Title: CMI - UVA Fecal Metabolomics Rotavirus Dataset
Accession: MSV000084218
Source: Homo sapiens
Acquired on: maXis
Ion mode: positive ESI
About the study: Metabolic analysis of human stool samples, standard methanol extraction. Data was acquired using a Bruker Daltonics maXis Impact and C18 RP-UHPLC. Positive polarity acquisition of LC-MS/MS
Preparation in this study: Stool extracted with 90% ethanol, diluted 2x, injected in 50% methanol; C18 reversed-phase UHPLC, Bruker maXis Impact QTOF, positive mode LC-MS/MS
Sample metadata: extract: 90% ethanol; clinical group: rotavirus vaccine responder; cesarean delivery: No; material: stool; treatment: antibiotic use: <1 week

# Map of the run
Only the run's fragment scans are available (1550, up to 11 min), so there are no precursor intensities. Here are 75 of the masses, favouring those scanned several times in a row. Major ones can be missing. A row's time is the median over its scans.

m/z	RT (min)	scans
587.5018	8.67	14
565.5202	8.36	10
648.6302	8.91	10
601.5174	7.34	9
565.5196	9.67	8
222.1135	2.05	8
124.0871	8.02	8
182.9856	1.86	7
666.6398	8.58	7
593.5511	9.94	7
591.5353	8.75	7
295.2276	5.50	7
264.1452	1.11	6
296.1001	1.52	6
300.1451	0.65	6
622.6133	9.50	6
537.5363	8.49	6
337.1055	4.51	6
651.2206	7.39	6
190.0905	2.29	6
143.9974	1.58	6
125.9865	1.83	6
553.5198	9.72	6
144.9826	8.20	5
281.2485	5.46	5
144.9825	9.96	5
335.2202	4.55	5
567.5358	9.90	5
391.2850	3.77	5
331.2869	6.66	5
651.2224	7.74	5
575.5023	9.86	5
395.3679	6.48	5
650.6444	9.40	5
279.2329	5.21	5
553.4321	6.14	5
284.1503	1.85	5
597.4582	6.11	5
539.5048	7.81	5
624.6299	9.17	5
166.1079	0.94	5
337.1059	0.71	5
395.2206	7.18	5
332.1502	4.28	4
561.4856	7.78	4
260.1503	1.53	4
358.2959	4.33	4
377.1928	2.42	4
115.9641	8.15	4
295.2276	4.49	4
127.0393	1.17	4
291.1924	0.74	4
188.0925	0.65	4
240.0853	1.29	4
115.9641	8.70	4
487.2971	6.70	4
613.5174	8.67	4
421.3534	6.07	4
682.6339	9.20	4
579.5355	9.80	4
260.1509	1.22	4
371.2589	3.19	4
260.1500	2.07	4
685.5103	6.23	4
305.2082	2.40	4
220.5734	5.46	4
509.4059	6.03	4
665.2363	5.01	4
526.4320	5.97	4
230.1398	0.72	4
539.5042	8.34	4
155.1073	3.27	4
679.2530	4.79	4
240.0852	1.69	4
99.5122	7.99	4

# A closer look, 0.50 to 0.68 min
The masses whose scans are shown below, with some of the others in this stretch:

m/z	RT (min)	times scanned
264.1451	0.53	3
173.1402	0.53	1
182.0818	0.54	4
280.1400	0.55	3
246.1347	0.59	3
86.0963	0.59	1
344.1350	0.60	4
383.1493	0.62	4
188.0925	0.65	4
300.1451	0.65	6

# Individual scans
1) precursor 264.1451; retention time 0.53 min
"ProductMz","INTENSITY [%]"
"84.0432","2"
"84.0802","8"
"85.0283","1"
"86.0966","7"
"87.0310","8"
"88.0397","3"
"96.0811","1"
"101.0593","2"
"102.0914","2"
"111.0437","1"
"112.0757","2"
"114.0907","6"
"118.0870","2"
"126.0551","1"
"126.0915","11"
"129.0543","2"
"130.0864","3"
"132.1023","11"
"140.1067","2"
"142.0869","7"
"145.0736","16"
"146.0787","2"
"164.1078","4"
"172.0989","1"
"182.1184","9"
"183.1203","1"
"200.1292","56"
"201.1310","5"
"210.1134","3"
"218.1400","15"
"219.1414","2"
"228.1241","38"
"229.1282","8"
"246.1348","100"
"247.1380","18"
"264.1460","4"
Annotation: C11H22NO6+; most likely C11H21NO6 as [M+H]+. No structure assigned. Likely class: Carboxylic acids and derivatives.
Candidates for C11H21NO6 [M+H]+, with the chance of each:
  CC(C)CC(NCC(=O)C(O)C(O)CO)C(=O)O 19%
  CC(C)CC(NCC1(O)OCC(O)C1O)C(=O)O (in silico) 11%
  CCC(C)C(NCC(=O)C(O)C(O)CO)C(=O)O 4%
  not listed 66%

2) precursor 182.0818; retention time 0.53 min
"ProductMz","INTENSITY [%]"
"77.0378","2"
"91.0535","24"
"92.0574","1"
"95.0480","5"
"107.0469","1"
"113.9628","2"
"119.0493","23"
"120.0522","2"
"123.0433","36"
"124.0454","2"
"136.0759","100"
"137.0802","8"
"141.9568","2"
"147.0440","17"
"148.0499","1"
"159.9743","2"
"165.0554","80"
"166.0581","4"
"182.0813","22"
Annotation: C9H11NO3, seen as [M+H]+. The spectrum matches Tyrosine, NC(Cc1ccc(O)cc1)C(=O)O (MSI level 2).

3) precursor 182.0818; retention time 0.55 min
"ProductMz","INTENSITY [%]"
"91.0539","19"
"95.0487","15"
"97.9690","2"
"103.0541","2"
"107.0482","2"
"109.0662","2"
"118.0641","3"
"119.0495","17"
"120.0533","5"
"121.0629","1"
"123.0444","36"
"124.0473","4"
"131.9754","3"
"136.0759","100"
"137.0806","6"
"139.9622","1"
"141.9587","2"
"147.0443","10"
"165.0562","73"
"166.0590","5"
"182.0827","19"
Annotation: Losses: CH2O2 (formic acid (or H2O + CO)) to 136.0759. Diagnostic: 136.0759 tyrosine immonium, 91.0539 benzyl/tropylium. Putatively Tyrosine (C9H11NO3, [M+H]+): OC(=O)C(N)Cc1ccc(O)cc1 Regioisomers cannot be ruled out by MS2.

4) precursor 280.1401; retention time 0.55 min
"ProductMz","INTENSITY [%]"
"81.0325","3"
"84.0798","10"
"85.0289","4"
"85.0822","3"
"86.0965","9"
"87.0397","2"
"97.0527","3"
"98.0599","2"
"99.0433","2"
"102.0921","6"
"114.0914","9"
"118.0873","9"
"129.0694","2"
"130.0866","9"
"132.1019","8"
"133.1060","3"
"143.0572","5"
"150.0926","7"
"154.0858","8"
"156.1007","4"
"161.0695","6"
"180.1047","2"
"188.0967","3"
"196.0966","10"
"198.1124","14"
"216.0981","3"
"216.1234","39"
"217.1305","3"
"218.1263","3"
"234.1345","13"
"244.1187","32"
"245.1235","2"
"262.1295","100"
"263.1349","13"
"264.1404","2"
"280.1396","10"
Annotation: C11H22NO7+; most likely C11H21NO7 as [M+H]+. No structure assigned.
Candidates for C11H21NO7 [M+H]+, with the chance of each:
  CC(C)C(NCC(=O)C(O)C(O)C(O)CO)C(=O)O 22%
  N-(1-Deoxy-1-fructosyl)valine, CC(C)C(NCC1(O)OC(CO)C(O)C1O)C(=O)O 20%
  N-(1-deoxy-fructopyranos-1-yl)-valine betaine, CC(C)C(NCC1(O)OCC(O)C(O)C1O)C(=O)O 19%
  CC(C)C(NC(C=O)C(O)C(O)C(O)CO)C(=O)O 8%
  not listed 31%

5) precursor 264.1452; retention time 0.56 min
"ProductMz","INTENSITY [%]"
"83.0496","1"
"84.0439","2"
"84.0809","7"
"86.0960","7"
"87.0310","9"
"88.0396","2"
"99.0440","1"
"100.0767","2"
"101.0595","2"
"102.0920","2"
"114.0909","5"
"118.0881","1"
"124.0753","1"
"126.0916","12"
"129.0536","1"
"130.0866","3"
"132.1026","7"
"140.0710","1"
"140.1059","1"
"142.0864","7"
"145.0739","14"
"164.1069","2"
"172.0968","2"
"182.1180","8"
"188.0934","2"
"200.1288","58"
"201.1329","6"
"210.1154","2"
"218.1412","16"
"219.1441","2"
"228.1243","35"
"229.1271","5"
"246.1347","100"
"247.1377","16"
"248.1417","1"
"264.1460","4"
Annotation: C11H22NO6+; most likely C11H21NO6 as [M+H]+. No structure assigned.
Candidates for C11H21NO6 [M+H]+, with the chance of each:
  CC(C)CC(NCC(=O)C(O)C(O)CO)C(=O)O 19%
  CC(C)CC(NCC1(O)OCC(O)C1O)C(=O)O (in silico) 11%
  CCC(C)C(NCC(=O)C(O)C(O)CO)C(=O)O 4%
  not listed 66%

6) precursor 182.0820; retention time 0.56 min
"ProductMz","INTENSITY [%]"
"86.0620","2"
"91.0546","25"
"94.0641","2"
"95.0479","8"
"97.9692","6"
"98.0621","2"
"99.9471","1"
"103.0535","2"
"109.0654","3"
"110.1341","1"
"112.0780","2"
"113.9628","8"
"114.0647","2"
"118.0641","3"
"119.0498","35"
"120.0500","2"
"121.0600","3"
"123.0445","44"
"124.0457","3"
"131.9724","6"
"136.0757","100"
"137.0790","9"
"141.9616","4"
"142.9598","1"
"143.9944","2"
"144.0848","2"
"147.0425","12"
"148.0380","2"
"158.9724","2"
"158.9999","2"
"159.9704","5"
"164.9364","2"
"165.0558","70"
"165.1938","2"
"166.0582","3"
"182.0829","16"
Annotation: Ion formula C9H12NO3+; adduct and structure open.

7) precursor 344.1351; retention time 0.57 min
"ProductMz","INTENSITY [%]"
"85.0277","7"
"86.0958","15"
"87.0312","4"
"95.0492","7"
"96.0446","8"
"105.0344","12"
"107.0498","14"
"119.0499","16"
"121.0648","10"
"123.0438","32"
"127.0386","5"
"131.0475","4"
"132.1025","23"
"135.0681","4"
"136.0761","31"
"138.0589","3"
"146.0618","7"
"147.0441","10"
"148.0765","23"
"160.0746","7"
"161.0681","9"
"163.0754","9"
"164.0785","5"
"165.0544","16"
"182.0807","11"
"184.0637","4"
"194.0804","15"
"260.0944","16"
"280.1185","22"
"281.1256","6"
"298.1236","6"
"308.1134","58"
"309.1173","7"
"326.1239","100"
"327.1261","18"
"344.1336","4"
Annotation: C15H22NO8+; most likely C15H21NO8 as [M+H]+. No structure assigned.
Candidates for C15H21NO8 [M+H]+, with the chance of each:
  N-(1-deoxy-fructopyranos-1-yl)-tyrosine betaine, O=C(O)C(Cc1ccc(O)cc1)NCC1(O)OCC(O)C(O)C1O 18%
  N-Fructosyl tyrosine, O=C(O)C(Cc1ccc(O)cc1)NCC1(O)OC(CO)C(O)C1O 17%
  O=C(O)C(Cc1ccc(O)cc1)NCC(=O)C(O)C(O)C(O)CO 3%
  not listed 62%

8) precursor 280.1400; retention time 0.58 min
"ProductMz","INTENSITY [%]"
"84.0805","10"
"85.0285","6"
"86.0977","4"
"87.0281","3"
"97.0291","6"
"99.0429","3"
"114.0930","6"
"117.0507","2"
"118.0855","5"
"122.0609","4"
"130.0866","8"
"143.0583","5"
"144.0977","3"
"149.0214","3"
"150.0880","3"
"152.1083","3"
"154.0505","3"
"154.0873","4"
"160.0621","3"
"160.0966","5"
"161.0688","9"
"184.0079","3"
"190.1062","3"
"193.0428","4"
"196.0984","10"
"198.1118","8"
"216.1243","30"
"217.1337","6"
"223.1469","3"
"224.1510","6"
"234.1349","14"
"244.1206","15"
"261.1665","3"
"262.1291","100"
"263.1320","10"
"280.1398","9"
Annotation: C11H22NO7+; most likely C11H21NO7 as [M+H]+. No structure assigned. Likely class: Carboxylic acids and derivatives.
Candidates for C11H21NO7 [M+H]+, with the chance of each:
  N-(1-Deoxy-1-fructosyl)valine, CC(C)C(NCC1(O)OC(CO)C(O)C1O)C(=O)O 7%
  CC(C)C(NC(C=O)C(O)C(O)C(O)CO)C(=O)O 7%
  N-(1-deoxy-fructopyranos-1-yl)-valine betaine, CC(C)C(NCC1(O)OCC(O)C(O)C1O)C(=O)O 4%
  not listed 82%

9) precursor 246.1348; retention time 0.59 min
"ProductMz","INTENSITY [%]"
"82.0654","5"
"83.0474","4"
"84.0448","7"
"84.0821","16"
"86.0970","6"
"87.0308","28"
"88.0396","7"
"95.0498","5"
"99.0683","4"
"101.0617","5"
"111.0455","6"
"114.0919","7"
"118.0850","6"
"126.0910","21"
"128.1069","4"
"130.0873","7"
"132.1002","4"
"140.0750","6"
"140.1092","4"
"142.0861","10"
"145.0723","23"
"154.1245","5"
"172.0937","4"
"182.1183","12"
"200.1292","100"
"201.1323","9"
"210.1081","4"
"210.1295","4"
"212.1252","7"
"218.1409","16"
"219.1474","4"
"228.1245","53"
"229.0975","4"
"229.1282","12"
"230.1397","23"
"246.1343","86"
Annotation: Comes out with scan 1, and together they fit one molecule, C11H21NO6, as [M+H]+ there and [M+H-H2O]+ here. So this ion is probably C11H20NO5+.

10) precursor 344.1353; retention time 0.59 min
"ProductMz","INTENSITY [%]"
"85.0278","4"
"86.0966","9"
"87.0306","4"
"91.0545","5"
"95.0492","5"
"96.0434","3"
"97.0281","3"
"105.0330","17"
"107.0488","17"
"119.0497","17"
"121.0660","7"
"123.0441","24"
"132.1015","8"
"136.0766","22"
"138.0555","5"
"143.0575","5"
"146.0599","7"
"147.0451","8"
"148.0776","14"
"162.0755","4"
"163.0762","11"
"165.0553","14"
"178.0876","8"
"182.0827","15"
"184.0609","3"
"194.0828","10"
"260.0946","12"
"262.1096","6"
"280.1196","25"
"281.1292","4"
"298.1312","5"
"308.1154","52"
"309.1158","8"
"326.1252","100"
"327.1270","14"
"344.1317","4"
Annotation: C15H22NO8+; most likely C15H21NO8 as [M+H]+. No structure assigned.
Candidates for C15H21NO8 [M+H]+, with the chance of each:
  N-(1-deoxy-fructopyranos-1-yl)-tyrosine betaine, O=C(O)C(Cc1ccc(O)cc1)NCC1(O)OCC(O)C(O)C1O 18%
  N-Fructosyl tyrosine, O=C(O)C(Cc1ccc(O)cc1)NCC1(O)OC(CO)C(O)C1O 17%
  O=C(O)C(Cc1ccc(O)cc1)NCC(=O)C(O)C(O)C(O)CO 3%
  not listed 62%

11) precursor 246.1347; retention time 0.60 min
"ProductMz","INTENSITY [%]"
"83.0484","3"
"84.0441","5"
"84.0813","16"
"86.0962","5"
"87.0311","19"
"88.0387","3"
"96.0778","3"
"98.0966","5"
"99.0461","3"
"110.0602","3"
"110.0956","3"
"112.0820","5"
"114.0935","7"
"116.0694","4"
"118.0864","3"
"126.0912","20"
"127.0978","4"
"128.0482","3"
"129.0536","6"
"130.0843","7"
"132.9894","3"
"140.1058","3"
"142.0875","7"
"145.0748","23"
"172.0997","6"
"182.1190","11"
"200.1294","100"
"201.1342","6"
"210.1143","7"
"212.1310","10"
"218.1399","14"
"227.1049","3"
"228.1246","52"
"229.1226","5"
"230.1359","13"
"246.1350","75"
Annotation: Comes out with scan 1, and together they fit one molecule, C11H21NO6, as [M+H]+ there and [M+H-H2O]+ here. That would make the ion C11H20NO5+.

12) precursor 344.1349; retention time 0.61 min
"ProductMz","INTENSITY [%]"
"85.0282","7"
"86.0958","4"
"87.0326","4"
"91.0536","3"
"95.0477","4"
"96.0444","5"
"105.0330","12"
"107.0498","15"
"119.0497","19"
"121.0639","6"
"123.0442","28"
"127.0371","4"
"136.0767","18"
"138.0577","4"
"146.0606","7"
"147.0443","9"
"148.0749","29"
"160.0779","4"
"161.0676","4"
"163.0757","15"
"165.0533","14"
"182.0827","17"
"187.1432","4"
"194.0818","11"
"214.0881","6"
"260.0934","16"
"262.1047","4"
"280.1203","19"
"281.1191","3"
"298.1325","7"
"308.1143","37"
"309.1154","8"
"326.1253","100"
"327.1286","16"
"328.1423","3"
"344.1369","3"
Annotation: C15H22NO8+; most likely C15H21NO8 as [M+H]+. No structure assigned.
Candidates for C15H21NO8 [M+H]+, with the chance of each:
  N-(1-deoxy-fructopyranos-1-yl)-tyrosine betaine, O=C(O)C(Cc1ccc(O)cc1)NCC1(O)OCC(O)C(O)C1O 18%
  N-Fructosyl tyrosine, O=C(O)C(Cc1ccc(O)cc1)NCC1(O)OC(CO)C(O)C1O 17%
  O=C(O)C(Cc1ccc(O)cc1)NCC(=O)C(O)C(O)C(O)CO 3%
  not listed 62%

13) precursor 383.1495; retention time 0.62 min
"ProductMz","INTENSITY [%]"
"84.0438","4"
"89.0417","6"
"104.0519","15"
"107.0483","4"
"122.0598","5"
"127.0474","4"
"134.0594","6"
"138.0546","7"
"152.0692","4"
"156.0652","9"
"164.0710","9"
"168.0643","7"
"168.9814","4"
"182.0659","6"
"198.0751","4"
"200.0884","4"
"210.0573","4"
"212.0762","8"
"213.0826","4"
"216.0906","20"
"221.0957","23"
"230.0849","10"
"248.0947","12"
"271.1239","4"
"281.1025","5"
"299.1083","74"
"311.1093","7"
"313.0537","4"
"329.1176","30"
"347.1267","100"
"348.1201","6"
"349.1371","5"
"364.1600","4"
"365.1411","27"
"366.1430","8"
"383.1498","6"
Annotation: Best ion formula, uncertain: C14H27N2O8S+.
Candidates for C14H26N2O8S [M+H]+, with the chance of each:
  CSCCC(NCC(=O)C(O)C(O)C(O)CO)C(=O)NC(C)C(=O)O (in silico) 11%
  not listed 89%

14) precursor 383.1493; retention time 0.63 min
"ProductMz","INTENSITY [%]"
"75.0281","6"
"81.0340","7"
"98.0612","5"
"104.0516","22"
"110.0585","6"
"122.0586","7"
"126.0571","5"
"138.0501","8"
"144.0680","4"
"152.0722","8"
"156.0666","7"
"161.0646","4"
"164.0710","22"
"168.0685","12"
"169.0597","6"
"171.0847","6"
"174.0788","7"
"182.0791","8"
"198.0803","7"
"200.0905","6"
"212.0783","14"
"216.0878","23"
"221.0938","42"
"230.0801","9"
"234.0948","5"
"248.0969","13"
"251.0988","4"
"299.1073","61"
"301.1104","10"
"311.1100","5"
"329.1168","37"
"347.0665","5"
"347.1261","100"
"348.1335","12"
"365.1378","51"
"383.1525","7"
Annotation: Peaks explained: 365.1378 C14H25N2O7S+, 347.1261 C14H23N2O6S+, 329.1168 C14H21N2O5S+, 299.1073 C13H19N2O4S+, 216.0878 C9H14NO5+, 164.0710 C9H10NO2+. Best ion formula, uncertain: C14H27N2O8S+.
Candidates for C14H26N2O8S [M+H]+, with the chance of each:
  CSCCC(NCC(=O)C(O)C(O)C(O)CO)C(=O)NC(C)C(=O)O (in silico) 11%
  not listed 89%

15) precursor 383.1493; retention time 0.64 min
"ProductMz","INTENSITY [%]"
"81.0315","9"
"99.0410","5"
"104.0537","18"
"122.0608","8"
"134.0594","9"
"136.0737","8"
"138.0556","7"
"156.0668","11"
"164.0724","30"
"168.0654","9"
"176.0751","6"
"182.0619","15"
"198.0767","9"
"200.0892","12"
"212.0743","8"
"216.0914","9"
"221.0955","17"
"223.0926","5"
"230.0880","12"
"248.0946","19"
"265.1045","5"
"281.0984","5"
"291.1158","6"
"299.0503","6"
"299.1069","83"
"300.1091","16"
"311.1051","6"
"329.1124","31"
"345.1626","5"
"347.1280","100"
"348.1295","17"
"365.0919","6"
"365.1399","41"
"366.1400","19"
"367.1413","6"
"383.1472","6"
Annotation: Best ion formula, uncertain: C14H27N2O8S+.
Candidates for C14H26N2O8S [M+H]+, with the chance of each:
  CSCCC(NCC(=O)C(O)C(O)C(O)CO)C(=O)NC(C)C(=O)O (in silico) 12%
  not listed 88%

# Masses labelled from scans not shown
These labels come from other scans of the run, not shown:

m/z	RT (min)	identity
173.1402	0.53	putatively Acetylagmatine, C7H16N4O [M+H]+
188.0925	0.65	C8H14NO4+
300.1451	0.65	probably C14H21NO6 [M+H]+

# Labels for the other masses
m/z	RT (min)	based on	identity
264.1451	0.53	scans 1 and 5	probably C11H21NO6 [M+H]+
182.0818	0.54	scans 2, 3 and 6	putatively Tyrosine, C9H11NO3 [M+H]+
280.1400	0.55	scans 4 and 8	probably C11H21NO7 [M+H]+
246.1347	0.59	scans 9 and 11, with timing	probably [M+H-H2O]+ of the molecule that gives 264.1451 (C11H21NO6)
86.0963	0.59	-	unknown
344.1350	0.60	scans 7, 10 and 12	probably C15H21NO8 [M+H]+
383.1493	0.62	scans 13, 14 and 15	tentatively C14H27N2O8S+

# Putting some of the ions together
- At 0.53 min, 2 masses probably come from one molecule, C11H21NO6: 264.1451 [M+H]+ and 246.1347 [M+H-H2O]+.